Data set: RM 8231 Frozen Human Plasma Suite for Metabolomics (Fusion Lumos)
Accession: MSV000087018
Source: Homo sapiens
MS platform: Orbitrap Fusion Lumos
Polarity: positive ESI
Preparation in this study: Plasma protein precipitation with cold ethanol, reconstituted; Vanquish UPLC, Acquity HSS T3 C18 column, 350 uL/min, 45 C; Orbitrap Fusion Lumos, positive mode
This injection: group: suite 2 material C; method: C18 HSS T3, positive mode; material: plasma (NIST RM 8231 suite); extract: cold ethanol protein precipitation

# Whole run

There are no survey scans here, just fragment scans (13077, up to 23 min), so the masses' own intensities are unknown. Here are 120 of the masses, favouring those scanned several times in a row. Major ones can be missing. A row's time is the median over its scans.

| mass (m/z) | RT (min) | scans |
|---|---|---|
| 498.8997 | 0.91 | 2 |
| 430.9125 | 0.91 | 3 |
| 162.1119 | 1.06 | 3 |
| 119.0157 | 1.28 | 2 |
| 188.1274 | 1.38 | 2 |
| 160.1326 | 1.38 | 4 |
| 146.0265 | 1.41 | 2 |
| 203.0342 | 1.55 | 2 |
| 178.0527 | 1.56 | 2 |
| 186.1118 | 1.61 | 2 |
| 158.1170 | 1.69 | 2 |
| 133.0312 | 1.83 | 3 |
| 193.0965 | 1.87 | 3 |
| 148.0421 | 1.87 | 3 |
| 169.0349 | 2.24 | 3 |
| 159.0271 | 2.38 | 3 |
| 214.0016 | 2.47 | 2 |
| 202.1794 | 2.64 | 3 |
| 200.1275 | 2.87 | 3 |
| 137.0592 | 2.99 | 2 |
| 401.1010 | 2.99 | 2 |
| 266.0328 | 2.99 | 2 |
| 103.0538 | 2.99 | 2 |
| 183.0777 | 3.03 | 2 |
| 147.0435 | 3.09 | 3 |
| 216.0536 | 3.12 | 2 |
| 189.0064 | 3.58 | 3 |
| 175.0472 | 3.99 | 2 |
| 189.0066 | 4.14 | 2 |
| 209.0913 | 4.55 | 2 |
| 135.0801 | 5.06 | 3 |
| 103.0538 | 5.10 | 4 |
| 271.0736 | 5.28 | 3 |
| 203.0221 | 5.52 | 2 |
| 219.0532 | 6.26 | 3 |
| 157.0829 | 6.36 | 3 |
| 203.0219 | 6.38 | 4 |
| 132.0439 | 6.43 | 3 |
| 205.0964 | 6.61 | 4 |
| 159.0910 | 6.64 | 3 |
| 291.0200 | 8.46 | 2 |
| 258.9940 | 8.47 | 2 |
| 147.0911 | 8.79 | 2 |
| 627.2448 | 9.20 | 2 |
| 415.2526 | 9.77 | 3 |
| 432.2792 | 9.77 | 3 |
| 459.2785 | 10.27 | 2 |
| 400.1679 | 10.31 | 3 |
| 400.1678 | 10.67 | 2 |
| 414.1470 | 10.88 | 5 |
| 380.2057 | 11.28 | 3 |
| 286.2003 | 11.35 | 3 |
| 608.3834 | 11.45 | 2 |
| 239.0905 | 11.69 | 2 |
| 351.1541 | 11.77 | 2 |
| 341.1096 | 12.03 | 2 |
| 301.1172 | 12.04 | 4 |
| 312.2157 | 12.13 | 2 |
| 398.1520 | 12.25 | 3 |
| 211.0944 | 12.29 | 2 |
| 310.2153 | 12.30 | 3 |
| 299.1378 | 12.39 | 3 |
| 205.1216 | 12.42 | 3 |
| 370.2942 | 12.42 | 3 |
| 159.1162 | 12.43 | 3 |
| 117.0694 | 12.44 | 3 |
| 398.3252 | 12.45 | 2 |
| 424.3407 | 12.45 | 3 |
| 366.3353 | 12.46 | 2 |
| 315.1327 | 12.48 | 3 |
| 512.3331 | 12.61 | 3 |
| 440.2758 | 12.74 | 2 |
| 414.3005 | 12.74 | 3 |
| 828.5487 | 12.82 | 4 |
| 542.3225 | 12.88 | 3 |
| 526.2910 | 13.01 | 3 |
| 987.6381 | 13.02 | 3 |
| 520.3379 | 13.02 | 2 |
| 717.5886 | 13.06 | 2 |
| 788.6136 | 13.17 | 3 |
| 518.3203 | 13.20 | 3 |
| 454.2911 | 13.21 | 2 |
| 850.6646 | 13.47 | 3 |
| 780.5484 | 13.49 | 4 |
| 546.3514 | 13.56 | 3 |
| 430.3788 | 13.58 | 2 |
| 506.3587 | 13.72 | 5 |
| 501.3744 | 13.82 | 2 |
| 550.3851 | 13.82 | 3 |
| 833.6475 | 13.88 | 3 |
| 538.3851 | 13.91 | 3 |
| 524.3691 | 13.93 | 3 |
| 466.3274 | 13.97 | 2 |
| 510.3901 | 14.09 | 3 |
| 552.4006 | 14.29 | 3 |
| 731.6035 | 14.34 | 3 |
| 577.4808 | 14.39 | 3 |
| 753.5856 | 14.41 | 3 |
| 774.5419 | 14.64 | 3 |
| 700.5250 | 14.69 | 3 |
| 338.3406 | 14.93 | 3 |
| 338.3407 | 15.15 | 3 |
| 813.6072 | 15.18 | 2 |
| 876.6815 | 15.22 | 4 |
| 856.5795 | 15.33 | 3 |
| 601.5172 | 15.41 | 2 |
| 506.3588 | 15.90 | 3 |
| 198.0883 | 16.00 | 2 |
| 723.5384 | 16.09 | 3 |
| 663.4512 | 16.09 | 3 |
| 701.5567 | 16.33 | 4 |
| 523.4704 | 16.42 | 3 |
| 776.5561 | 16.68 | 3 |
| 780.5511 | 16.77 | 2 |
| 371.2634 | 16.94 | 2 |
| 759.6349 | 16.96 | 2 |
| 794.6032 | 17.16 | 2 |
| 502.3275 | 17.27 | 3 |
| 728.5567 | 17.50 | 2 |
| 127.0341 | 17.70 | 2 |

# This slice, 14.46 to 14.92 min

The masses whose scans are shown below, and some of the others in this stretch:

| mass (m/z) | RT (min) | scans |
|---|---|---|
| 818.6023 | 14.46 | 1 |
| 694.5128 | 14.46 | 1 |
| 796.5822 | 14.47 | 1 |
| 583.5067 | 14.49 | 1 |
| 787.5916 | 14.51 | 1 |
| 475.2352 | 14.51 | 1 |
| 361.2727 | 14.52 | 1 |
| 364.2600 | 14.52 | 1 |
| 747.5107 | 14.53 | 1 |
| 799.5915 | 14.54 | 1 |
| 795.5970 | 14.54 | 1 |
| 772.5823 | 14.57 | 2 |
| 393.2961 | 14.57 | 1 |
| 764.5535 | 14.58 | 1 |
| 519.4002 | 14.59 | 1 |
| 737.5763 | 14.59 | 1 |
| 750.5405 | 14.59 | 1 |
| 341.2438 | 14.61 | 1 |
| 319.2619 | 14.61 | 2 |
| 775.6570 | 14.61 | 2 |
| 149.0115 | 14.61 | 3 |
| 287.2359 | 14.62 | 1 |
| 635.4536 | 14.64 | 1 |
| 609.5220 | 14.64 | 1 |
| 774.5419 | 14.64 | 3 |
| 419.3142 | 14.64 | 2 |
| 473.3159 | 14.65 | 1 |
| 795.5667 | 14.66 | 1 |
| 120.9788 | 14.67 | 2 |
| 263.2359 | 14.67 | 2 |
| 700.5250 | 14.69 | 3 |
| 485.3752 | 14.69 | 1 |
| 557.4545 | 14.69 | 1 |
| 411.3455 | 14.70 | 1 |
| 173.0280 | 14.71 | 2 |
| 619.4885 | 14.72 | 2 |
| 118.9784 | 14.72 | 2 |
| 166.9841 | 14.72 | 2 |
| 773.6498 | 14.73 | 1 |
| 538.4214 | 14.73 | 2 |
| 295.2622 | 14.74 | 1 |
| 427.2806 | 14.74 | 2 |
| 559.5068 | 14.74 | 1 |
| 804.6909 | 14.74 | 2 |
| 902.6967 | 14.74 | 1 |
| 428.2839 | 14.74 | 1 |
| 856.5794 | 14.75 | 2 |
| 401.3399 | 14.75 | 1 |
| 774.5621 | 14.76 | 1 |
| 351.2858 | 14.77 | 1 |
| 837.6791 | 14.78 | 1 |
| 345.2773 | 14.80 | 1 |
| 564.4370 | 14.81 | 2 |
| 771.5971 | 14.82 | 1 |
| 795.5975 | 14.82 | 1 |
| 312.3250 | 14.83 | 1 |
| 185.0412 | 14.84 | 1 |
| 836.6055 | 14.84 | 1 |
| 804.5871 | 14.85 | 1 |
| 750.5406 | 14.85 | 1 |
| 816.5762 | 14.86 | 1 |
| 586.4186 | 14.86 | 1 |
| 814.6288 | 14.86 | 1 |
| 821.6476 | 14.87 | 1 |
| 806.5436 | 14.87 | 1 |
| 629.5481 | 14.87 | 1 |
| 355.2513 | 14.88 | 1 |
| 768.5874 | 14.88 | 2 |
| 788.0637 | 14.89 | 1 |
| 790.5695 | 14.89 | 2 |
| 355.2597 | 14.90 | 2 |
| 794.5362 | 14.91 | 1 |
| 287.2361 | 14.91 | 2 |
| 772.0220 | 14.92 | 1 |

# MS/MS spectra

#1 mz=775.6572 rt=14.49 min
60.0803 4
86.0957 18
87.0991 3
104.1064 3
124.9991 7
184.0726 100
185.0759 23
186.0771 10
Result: Ion formula probably C44H90N2O6P+. The selected precursor is its M+2 isotope peak.

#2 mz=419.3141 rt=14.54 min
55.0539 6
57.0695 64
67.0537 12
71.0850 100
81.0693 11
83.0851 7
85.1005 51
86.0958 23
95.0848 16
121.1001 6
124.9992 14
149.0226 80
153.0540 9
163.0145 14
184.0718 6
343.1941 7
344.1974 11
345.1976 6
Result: Small ions: 153.0540 C8H9O3+, 121.1001 C9H13+, 95.0848 C7H11+, 86.0958 C5H12N+, 85.1005 C6H13+, 83.0851 C6H11+, 81.0693 C6H9+, 71.0850 C5H11+, 67.0537 C5H7+, 57.0695 C4H9+, 55.0539 C4H7+.

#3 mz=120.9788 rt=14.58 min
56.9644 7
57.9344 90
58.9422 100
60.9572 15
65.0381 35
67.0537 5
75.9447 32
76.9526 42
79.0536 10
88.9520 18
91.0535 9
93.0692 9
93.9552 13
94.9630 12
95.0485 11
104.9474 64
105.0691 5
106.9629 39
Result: Likely inorganic or metal-containing ion.

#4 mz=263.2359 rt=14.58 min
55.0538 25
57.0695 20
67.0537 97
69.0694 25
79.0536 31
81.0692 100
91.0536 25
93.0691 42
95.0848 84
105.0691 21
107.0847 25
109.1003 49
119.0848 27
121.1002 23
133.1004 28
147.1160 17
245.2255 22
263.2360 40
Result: Composition C18H31O+; not identified further. Likely class: Fatty Acyls.
Annotated peaks:
  263.2360: precursor
  245.2255: C18H29+ (loss of H2O)
  147.1160: C11H15+
  133.1004: C10H13+
  121.1002: C9H13+
  119.0848: C9H11+
  109.1003: C8H13+
  107.0847: C8H11+
  105.0691: C8H9+
  95.0848: C7H11+
  93.0691: C7H9+
  91.0536: C7H7+
  81.0692: C6H9+
  79.0536: C6H7+
  69.0694: C5H9+
  67.0537: C5H7+
  57.0695: C4H9+
  55.0538: C4H7+

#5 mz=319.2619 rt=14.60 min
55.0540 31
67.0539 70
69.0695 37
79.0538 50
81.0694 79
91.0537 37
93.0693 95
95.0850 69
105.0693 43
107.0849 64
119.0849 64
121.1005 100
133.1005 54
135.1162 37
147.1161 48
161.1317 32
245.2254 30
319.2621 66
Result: Tentatively the lipid FA 20:3;O methyl ester (C21H36O3, [M+H-H2O]+).
Annotated peaks:
  319.2621: precursor
  245.2254: C18H29+ (loss of C3H6O2)
  161.1317: C12H17+
  147.1161: C11H15+
  135.1162: C10H15+
  133.1005: C10H13+
  121.1005: C9H13+
  119.0849: C9H11+
  107.0849: C8H11+
  105.0693: C8H9+
  95.0850: C7H11+
  93.0693: C7H9+
  91.0537: C7H7+
  81.0694: C6H9+
  79.0538: C6H7+
  69.0695: C5H9+
  67.0539: C5H7+
  55.0540: C4H7+

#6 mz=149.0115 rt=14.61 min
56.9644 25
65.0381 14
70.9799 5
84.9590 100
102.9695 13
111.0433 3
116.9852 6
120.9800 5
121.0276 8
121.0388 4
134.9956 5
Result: Probably not a sample metabolite as such: calcium adduct ion, CaC3H9O4+. This scan alone may not settle the call.

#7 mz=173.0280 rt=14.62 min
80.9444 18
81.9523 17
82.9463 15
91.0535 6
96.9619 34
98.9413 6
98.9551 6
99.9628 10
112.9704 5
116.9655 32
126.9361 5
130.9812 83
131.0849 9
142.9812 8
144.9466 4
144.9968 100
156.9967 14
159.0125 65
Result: Likely inorganic or metal-containing ion. This scan alone may not settle the call.

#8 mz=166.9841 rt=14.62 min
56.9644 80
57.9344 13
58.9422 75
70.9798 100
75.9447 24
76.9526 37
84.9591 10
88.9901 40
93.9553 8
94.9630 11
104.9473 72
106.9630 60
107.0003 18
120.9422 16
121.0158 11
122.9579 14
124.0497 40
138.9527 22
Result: Likely inorganic or metal-containing ion.

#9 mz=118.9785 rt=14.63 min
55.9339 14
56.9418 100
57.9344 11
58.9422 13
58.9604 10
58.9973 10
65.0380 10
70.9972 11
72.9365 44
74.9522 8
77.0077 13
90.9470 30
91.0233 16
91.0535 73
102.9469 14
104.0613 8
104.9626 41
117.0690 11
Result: Probably not a sample metabolite as such: iron adduct ion, FeC2H7O2+.

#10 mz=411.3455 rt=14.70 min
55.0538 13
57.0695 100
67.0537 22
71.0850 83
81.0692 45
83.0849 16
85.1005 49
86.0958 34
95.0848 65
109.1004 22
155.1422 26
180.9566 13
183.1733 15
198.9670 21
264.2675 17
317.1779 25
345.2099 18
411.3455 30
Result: Small ions: 155.1422 C10H19O+, 109.1004 C8H13+, 95.0848 C7H11+, 86.0958 C5H12N+, 85.1005 C6H13+, 83.0849 C6H11+, 81.0692 C6H9+, 71.0850 C5H11+, 67.0537 C5H7+, 57.0695 C4H9+, 55.0538 C4H7+.

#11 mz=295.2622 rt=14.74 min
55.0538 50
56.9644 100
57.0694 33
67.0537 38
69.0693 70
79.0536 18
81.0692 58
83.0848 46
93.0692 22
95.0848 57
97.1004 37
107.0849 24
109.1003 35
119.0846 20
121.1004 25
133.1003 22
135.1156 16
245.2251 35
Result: Composition C19H35O2+; not identified further. Likely class: Fatty Acyls.
Annotated peaks:
  245.2251: C18H29+
  135.1156: C10H15+
  133.1003: C10H13+
  121.1004: C9H13+
  119.0846: C9H11+
  109.1003: C8H13+
  107.0849: C8H11+
  97.1004: C7H13+
  95.0848: C7H11+
  93.0692: C7H9+
  83.0848: C6H11+
  81.0692: C6H9+
  79.0536: C6H7+
  69.0693: C5H9+
  67.0537: C5H7+
  57.0694: C4H9+
  55.0538: C4H7+

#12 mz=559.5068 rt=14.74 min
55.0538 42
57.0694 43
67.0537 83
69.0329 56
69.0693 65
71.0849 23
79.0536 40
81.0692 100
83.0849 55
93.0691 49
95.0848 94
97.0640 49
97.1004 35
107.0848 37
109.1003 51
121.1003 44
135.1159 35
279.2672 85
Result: Ion formula probably C37H67O3+.
Annotated peaks:
  279.2672: C19H35O+
  135.1159: C10H15+
  121.1003: C9H13+
  109.1003: C8H13+
  107.0848: C8H11+
  97.1004: C7H13+
  97.0640: C6H9O+
  95.0848: C7H11+
  93.0691: C7H9+
  83.0849: C6H11+
  81.0692: C6H9+
  79.0536: C6H7+
  71.0849: C5H11+
  69.0693: C5H9+
  69.0329: C4H5O+
  67.0537: C5H7+
  57.0694: C4H9+
  55.0538: C4H7+

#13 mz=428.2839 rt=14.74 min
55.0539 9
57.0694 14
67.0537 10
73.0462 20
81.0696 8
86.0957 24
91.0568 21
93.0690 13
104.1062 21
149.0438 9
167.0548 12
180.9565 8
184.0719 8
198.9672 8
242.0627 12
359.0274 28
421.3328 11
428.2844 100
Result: Small ions: 167.0548 C6H7N4O2+, 149.0438 C5H9O5+, 104.1062 C5H14NO+, 93.0690 C7H9+, 86.0957 C5H12N+, 81.0696 C6H9+, 67.0537 C5H7+, 57.0694 C4H9+, 55.0539 C4H7+.

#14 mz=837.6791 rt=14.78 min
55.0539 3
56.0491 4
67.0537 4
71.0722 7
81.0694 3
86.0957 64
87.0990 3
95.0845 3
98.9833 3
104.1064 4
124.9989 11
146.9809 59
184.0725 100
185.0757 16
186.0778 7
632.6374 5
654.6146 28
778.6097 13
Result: Ion formula probably C47H95N2NaO6P+.
Annotated peaks:
  654.6146: C44H80NO2+
  146.9809: C2H5NaO4P+
  104.1064: C5H14NO+
  86.0957: C5H12N+

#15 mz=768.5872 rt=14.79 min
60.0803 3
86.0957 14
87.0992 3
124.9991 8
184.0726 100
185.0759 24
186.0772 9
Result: ether phosphatidylcholine; PC O-36:4; C44H82NO7P; [M+H]+. Only the total of carbons and double bonds is known.
Annotated peaks:
  184.0726: C5H15NO4P+
  124.9991: C2H6O4P+
  86.0957: C5H12N+

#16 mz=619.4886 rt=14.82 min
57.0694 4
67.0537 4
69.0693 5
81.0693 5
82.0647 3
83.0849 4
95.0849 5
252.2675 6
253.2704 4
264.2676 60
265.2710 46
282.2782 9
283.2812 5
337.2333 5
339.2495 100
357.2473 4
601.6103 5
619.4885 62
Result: Ion formula probably C36H68NaO6+. This scan alone may not settle the call.

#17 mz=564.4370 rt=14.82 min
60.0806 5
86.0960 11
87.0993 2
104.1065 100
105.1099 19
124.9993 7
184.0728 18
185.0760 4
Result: C30H63NO6P+; most likely C30H62NO6P as [M+H]+. No structure assigned. Likely class: Glycerophospholipids.
Annotated peaks:
  184.0728: C5H15NO4P+
  124.9993: C2H6O4P+
  104.1065: C5H14NO+
  86.0960: C5H12N+
  60.0806: C3H10N+

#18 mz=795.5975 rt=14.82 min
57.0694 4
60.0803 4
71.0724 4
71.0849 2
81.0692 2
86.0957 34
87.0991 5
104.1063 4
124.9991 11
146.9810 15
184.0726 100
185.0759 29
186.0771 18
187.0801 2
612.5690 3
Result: Ion formula probably C43H85N2NaO7P+. This ion alone may not settle the call.
Annotated peaks:
  146.9810: C2H5NaO4P+
  86.0957: C5H12N+
  60.0803: C3H10N+

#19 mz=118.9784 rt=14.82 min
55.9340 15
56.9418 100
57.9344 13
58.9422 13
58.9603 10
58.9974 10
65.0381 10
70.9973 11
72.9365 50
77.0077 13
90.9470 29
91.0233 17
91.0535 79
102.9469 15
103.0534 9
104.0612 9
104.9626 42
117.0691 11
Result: Probably not a sample metabolite as such: iron adduct ion, FeC2H7O2+.

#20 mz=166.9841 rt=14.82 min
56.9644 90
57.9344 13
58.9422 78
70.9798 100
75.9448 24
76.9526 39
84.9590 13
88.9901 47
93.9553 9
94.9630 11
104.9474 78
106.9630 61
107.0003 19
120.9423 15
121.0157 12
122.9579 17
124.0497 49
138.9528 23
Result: Likely inorganic or metal-containing ion.

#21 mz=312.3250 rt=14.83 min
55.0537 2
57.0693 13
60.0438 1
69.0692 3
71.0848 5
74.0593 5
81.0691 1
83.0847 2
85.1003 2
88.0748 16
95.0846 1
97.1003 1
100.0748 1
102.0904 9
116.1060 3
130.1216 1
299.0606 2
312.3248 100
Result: Tentatively Icosanamide, CCCCCCCCCCCCCCCCCCCC(N)=O or a related isomer (C20H41NO, [M+H]+). Likely class: Fatty Acyls.
Annotated peaks:
  312.3248: precursor
  130.1216: C7H16NO+
  116.1060: C6H14NO+
  102.0904: C5H12NO+
  100.0748: C5H10NO+
  97.1003: C7H13+
  95.0846: C7H11+
  88.0748: C4H10NO+
  85.1003: C6H13+
  83.0847: C6H11+
  81.0691: C6H9+
  74.0593: C3H8NO+
  71.0848: C5H11+
  69.0692: C5H9+
  60.0438: C2H6NO+
  57.0693: C4H9+
  55.0537: C4H7+
Ranked candidates for C20H41NO [M+H]+:
  Icosanamide, CCCCCCCCCCCCCCCCCCCC(N)=O, p=35%
  other, p=65%

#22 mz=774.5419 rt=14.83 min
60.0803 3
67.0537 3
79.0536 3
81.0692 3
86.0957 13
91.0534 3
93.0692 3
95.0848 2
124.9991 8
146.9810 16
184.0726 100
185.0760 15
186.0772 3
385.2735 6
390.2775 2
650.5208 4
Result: C45H77NO7P+; most likely C45H76NO7P as [M+H]+. No structure assigned. Likely class: Glycerophospholipids.
Annotated peaks:
  184.0726: C5H15NO4P+
  124.9991: C2H6O4P+
  86.0957: C5H12N+

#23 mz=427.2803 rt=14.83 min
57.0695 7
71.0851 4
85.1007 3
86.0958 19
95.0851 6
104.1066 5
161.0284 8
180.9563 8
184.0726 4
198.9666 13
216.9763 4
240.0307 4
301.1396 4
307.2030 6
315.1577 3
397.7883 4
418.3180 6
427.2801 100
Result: Small ions: 104.1066 C5H14NO+, 95.0851 C7H11+, 86.0958 C5H12N+, 85.1007 C6H13+, 71.0851 C5H11+, 57.0695 C4H9+.

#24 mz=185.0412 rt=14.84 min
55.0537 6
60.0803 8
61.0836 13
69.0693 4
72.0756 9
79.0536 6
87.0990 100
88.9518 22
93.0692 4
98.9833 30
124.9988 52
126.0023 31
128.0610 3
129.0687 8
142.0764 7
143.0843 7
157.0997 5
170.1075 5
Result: Ion formula probably C6H10NaO5+. This spectrum alone may not be enough to confirm it. Much of the strong signal is not assigned to this ion.

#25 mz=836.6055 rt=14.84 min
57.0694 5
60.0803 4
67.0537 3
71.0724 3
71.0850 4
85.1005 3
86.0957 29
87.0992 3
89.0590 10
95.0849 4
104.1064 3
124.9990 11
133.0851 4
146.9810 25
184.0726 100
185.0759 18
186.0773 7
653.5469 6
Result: Tentatively the lipid PC 40:6 (C48H84NO8P, [M+H]+). The selected precursor is its M+2 isotope peak.

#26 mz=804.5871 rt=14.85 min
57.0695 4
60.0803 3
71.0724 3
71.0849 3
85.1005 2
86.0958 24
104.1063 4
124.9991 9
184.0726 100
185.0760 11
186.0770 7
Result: Ion formula probably C47H83NO7P+.
Annotated peaks:
  184.0726: C5H15NO4P+
  124.9991: C2H6O4P+
  104.1063: C5H14NO+
  86.0958: C5H12N+
  57.0695: C4H9+

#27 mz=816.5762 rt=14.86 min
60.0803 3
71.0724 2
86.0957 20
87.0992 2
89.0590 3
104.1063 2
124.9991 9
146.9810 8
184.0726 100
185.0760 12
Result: Ion formula probably C44H83NO10P+.
Annotated peaks:
  184.0726: C5H15NO4P+
  124.9991: C2H6O4P+
  86.0957: C5H12N+

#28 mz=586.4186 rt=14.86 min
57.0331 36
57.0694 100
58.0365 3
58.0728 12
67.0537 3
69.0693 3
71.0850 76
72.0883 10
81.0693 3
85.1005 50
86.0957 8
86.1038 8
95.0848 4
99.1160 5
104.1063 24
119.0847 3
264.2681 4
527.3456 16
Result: Appears at about the same time as scan 17, and the two masses fit one molecule, C30H62NO6P, as [M+H]+ there and [M+Na]+ here. Tentatively the lipid LPC O-22:1 (C30H62NO6P, [M+Na]+). This scan alone may not settle the call.
Annotated peaks:
  104.1063: C5H14NO+
  99.1160: C7H15+
  86.0957: C5H12N+
  85.1005: C6H13+
  71.0850: C5H11+
  57.0694: C4H9+
  57.0331: C3H5O+

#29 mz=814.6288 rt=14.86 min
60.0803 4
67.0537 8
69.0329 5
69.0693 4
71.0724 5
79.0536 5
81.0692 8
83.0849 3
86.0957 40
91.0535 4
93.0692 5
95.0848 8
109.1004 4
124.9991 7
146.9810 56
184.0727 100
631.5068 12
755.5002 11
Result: C46H89NO8P+; most likely C46H88NO8P as [M+H]+. No structure assigned. Likely class: Glycerophospholipids.
Annotated peaks:
  184.0727: C5H15NO4P+
  124.9991: C2H6O4P+
  95.0848: C7H11+
  93.0692: C7H9+
  91.0535: C7H7+
  86.0957: C5H12N+
  81.0692: C6H9+
  79.0536: C6H7+
  69.0693: C5H9+
  69.0329: C4H5O+
  67.0537: C5H7+

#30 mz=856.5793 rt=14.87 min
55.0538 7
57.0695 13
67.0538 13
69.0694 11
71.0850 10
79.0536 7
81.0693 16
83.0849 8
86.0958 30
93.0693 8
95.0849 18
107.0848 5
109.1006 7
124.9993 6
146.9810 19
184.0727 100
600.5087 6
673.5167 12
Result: Ion formula probably C48H84NNaO8P+. Likely class: Glycerophospholipids. This ion alone may not settle the call.
Annotated peaks:
  146.9810: C2H5NaO4P+
  109.1006: C8H13+
  107.0848: C8H11+
  95.0849: C7H11+
  93.0693: C7H9+
  86.0958: C5H12N+
  83.0849: C6H11+
  81.0693: C6H9+
  79.0536: C6H7+
  71.0850: C5H11+
  69.0694: C5H9+
  67.0538: C5H7+
  57.0695: C4H9+
  55.0538: C4H7+

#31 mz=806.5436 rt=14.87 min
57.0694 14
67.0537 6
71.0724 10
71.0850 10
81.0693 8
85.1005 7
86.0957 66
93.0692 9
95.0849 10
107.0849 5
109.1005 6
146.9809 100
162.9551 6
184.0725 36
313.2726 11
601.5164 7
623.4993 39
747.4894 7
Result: Comes out with scan 15, and together they fit one molecule, C44H82NO7P, as [M+H]+ there and [M+K]+ here. The ion is then C44H82KNO7P+.
Annotated peaks:
  623.4993: C41H67O4+
  601.5164: C39H69O4+
  162.9551: C2H5KO4P+
  109.1005: C8H13+
  107.0849: C8H11+
  95.0849: C7H11+
  93.0692: C7H9+
  86.0957: C5H12N+
  85.1005: C6H13+
  81.0693: C6H9+
  71.0850: C5H11+
  67.0537: C5H7+
  57.0694: C4H9+

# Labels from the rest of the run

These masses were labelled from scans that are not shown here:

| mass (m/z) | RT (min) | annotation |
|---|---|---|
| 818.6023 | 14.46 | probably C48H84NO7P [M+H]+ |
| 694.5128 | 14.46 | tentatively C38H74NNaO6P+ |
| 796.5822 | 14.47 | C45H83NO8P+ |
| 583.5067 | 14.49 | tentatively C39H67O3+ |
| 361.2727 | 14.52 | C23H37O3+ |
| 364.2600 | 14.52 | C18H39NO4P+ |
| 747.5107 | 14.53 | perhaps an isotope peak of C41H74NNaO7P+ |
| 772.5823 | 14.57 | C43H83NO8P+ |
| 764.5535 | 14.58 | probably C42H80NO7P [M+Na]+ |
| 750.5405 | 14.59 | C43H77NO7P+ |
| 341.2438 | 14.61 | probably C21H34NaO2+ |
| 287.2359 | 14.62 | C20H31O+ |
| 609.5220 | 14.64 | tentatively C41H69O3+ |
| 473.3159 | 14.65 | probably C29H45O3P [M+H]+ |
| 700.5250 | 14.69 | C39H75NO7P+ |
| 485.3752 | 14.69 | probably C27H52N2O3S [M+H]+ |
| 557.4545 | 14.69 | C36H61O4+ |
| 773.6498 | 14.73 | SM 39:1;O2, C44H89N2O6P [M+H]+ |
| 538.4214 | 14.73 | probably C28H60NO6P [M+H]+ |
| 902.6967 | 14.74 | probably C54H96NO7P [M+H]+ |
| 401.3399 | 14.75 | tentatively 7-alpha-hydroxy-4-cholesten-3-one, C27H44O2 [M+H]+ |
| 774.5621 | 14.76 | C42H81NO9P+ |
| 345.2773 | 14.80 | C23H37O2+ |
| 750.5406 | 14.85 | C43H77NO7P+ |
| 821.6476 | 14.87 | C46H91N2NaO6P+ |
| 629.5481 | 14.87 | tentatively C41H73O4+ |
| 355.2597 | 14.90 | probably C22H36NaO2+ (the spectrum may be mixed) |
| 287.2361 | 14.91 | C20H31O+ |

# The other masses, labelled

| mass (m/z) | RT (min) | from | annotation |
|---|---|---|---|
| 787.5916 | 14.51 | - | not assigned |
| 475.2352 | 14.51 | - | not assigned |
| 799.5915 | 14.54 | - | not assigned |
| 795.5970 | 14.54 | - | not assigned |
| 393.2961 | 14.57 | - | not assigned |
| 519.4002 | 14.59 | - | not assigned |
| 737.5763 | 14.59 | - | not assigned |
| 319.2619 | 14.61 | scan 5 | tentatively FA 20:3;O methyl ester, C21H36O3 [M+H-H2O]+ |
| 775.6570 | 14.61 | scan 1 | perhaps an isotope peak of C44H90N2O6P+ |
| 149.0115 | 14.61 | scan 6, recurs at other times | probably a calcium adduct ion (perhaps background, or a peak's tail) |
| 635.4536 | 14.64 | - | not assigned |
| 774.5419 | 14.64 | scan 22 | probably C45H76NO7P [M+H]+ |
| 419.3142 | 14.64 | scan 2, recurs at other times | not assigned (perhaps background, or a peak's tail) |
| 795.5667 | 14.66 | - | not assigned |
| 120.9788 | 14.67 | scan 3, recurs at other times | probably an inorganic or metal-containing ion (perhaps background, or a peak's tail) |
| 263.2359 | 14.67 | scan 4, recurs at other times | C18H31O+ (perhaps background, or a peak's tail) |
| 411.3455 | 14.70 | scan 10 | not assigned |
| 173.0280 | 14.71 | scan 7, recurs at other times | probably an inorganic or metal-containing ion (perhaps background, or a peak's tail) |
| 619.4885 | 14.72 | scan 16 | tentatively C36H68NaO6+ |
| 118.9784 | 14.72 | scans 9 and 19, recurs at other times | probably an iron adduct ion (perhaps background, or a peak's tail) |
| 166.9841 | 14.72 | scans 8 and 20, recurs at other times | probably an inorganic or metal-containing ion (perhaps background, or a peak's tail) |
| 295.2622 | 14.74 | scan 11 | C19H35O2+ |
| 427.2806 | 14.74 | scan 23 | not assigned |
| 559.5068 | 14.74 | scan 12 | tentatively C37H67O3+ |
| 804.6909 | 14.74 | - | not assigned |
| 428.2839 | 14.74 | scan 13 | not assigned |
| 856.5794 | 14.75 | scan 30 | tentatively C48H84NNaO8P+ |
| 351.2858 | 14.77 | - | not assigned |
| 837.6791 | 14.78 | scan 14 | tentatively C47H95N2NaO6P+ |
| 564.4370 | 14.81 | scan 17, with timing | probably [M+H]+ of the molecule that gives 586.4186 (tentatively LPC O-22:1) |
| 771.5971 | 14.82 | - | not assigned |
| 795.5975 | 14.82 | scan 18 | tentatively C43H85N2NaO7P+ |
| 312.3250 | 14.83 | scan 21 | tentatively Icosanamide or an isomer, C20H41NO [M+H]+ |
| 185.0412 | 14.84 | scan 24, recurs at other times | tentatively C6H10NaO5+ (the spectrum may be mixed) (perhaps background, or a peak's tail) |
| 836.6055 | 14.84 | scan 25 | perhaps an isotope peak of C48H85NO8P+ |
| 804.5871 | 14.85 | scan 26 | tentatively C47H83NO7P+ |
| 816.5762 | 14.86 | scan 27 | tentatively C44H83NO10P+ |
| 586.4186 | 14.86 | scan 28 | tentatively LPC O-22:1, C30H62NO6P [M+Na]+ |
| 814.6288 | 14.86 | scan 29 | probably C46H88NO8P [M+H]+ |
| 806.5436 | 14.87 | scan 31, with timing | probably [M+K]+ of the molecule that gives 768.5874 (PC O-36:4) |
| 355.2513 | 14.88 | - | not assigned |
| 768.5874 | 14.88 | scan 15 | PC O-36:4, C44H82NO7P [M+H]+ |
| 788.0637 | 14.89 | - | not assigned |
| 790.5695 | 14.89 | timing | probably [M+Na]+ of the molecule that gives 768.5874 (PC O-36:4) |
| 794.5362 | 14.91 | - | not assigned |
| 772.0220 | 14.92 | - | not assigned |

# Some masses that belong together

- At 14.86 min, 2 masses probably come from one molecule, tentatively LPC O-22:1 (C30H62NO6P): 586.4186 [M+Na]+ and 564.4370 [M+H]+.
- At 14.88 min, 3 masses probably come from one molecule, PC O-36:4 (C44H82NO7P): 768.5874 [M+H]+, 790.5695 [M+Na]+ and 806.5436 [M+K]+.